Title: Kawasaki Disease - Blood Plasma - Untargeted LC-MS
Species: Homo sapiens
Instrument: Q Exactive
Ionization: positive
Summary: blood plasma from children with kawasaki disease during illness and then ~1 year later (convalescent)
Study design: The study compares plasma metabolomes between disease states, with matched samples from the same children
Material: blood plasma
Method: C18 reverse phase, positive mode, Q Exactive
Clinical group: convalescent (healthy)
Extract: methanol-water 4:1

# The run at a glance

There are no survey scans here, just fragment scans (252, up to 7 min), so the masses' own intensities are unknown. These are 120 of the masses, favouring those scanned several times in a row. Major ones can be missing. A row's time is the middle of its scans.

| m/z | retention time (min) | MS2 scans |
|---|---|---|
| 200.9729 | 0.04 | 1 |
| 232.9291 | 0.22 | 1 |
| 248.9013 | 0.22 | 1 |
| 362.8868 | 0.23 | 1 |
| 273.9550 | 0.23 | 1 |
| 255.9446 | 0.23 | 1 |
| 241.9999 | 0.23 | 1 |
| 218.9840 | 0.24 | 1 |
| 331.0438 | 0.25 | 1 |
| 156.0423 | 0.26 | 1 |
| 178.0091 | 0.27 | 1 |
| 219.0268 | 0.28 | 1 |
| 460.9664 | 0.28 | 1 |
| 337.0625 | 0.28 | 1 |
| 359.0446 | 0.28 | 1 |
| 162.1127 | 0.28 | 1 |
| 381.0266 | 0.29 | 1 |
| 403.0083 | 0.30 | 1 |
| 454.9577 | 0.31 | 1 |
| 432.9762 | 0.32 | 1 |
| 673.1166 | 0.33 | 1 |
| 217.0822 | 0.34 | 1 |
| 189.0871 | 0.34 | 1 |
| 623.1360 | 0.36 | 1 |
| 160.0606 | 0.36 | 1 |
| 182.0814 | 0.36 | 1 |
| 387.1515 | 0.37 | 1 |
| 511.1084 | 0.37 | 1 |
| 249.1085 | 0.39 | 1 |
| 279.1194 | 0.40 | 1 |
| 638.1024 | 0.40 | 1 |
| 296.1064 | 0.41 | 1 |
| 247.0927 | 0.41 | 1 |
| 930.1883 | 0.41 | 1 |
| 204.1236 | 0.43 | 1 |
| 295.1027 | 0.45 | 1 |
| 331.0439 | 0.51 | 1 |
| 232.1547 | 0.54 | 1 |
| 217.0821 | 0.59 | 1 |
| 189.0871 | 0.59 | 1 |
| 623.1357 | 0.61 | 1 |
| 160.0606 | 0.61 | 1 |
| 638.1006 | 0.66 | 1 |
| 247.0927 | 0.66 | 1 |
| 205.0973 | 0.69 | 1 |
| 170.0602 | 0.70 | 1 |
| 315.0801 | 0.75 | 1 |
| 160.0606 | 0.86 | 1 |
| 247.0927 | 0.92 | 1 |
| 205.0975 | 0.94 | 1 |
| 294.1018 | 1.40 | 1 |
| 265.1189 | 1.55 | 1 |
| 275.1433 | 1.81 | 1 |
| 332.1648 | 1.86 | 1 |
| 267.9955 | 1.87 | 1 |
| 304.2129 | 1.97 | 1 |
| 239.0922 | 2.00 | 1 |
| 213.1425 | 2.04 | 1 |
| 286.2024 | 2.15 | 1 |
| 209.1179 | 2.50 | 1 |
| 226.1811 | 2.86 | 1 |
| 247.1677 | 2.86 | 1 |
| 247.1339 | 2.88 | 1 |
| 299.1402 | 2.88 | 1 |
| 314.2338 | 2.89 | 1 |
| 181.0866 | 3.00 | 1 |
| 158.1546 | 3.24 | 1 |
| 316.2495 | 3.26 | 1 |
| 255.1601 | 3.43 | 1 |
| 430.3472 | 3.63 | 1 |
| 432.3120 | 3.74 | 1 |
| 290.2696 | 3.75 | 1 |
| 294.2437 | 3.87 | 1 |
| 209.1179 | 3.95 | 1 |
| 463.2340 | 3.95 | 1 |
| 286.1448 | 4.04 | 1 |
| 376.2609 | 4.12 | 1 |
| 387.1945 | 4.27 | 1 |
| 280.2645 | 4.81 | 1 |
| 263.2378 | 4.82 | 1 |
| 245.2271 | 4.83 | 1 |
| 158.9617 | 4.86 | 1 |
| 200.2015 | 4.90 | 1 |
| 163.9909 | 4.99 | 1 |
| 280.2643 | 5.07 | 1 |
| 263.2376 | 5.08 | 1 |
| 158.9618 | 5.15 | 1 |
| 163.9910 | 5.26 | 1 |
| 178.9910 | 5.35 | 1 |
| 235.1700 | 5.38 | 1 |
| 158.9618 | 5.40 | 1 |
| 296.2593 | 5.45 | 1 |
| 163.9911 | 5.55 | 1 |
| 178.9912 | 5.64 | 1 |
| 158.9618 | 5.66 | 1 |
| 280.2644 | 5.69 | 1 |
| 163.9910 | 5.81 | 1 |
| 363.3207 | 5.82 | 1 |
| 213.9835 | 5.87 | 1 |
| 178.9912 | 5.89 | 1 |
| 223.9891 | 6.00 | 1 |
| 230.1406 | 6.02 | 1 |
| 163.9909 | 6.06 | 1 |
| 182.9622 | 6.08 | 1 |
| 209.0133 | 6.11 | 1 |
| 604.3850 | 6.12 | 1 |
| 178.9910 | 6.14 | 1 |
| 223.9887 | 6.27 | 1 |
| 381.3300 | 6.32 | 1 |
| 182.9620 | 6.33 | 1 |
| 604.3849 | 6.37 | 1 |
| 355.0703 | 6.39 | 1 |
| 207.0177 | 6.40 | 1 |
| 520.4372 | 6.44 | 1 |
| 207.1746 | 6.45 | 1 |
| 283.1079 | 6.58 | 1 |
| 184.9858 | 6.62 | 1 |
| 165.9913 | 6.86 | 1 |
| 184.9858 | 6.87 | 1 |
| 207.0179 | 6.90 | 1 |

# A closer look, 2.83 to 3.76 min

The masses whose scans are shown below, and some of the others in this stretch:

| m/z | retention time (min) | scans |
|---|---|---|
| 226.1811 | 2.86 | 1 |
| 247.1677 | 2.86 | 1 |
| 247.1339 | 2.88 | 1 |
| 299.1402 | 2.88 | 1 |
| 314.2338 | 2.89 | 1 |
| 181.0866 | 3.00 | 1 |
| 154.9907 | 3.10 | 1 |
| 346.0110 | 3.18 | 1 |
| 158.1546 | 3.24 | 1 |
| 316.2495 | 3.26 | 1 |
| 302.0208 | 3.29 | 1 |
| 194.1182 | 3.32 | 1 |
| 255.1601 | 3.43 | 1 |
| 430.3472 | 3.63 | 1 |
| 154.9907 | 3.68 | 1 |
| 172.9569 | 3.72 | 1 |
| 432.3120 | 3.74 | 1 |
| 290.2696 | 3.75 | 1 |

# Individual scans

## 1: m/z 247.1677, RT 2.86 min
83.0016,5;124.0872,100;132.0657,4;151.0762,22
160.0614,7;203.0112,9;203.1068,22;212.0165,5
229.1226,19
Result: The ion is C12H19N6+. A better scan would help confirm this.
Fragment ions: 124.0872: C6H10N3+; 160.0614: C7H6N5+

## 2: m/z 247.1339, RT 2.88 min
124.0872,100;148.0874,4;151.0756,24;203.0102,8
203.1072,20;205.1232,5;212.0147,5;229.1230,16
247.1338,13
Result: The ion is C15H19O3+.

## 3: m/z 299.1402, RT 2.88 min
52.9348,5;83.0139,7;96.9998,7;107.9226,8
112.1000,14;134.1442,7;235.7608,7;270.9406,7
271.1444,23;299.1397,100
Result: Best ion formula, uncertain: C17H19N2O3+. A better scan would help confirm this.
Fragment ions: 83.0139: C4H3O2+; 271.1444: C16H19N2O2+; 299.1397: C17H19N2O3+ (precursor)
Candidates for C17H18N2O3 [M+H]+, with the chance of each: COc1cc(-c2cc(C)n(C)n2)cc2oc(=O)c(C)c(C)c12: 8%; CCc1cc(=O)n(C)c2c3c4c(cc12)C(C)=CC(O)N4CO3: 4%; CCCc1cc(=O)n(C)c2c(O)c3[nH]c(=O)cc(C)c3cc12: 3%; none of these: 85%

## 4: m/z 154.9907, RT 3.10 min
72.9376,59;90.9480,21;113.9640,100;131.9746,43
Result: Reads as inorganic or metal-containing ion.

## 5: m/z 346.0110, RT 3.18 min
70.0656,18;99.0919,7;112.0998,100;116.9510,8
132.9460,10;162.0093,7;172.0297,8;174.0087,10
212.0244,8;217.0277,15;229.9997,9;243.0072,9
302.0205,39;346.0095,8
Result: Losses from the precursor: CO2 to 302.0205. Low-mass fragments fit 99.0919 C5H11N2+, 70.0656 C4H8N+. Ranked ion formulas (unconfirmed): C9H13KN3O7S+, score 0.10.

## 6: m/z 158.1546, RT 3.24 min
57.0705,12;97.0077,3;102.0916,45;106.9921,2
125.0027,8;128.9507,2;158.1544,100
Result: The ion is C9H20NO+. A better scan would help confirm this.
Fragment ions: 57.0705: C4H9+; 102.0916: C5H12NO+; 158.1544: C9H20NO+ (precursor)

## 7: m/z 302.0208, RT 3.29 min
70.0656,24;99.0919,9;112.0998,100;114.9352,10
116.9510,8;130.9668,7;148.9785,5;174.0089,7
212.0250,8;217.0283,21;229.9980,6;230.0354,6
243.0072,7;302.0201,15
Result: Low-mass fragments fit 99.0919 C5H11N2+, 70.0656 C4H8N+.

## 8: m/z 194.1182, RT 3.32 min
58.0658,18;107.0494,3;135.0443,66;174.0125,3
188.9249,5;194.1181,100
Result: C11H16NO2+; most likely C11H16NO2 as [M]+. No structure assigned. A better scan would help confirm this.
Fragment ions: 58.0658: C3H8N+; 107.0494: C7H7O+; 135.0443: C8H7O2+; 194.1181: C11H16NO2+ (precursor)
Candidates for C11H16NO2 [M]+, with the chance of each: (4-carboxyphenyl)methyl-trimethylazanium, C[N+](C)(C)Cc1ccc(C(=O)O)cc1: 43%; (3-carboxyphenyl)methyl-trimethylazanium, C[N+](C)(C)Cc1cccc(C(=O)O)c1: 3%; none of these: 54%

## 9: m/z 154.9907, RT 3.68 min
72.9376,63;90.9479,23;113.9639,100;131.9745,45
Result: Reads as inorganic or metal-containing ion.

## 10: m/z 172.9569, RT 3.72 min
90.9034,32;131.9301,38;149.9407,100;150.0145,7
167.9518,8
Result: Reads as inorganic or metal-containing ion.

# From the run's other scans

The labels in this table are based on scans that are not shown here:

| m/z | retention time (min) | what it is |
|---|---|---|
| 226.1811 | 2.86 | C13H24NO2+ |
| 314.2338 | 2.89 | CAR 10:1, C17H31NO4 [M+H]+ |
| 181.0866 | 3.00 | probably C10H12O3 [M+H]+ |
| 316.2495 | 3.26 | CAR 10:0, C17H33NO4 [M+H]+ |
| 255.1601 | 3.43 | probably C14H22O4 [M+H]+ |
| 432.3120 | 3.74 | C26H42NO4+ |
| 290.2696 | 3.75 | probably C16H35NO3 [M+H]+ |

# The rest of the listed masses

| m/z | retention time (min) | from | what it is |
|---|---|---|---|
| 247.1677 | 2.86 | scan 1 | probably C12H19N6+ |
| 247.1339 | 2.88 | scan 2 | probably C15H19O3+ |
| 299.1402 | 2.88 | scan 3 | tentatively C17H19N2O3+ |
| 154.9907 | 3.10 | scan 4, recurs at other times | probably an inorganic or metal-containing ion (perhaps background, or a peak's tail) |
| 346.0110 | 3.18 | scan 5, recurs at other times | unassigned (perhaps background, or a peak's tail) |
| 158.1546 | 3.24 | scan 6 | probably C9H20NO+ |
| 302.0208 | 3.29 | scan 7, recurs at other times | unassigned (perhaps background, or a peak's tail) |
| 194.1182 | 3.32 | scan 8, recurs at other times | probably C11H16NO2 [M]+ (perhaps background, or a peak's tail) |
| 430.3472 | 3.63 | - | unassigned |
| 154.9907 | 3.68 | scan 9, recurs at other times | probably an inorganic or metal-containing ion (perhaps background, or a peak's tail) |
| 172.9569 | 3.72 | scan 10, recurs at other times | probably an inorganic or metal-containing ion (perhaps background, or a peak's tail) |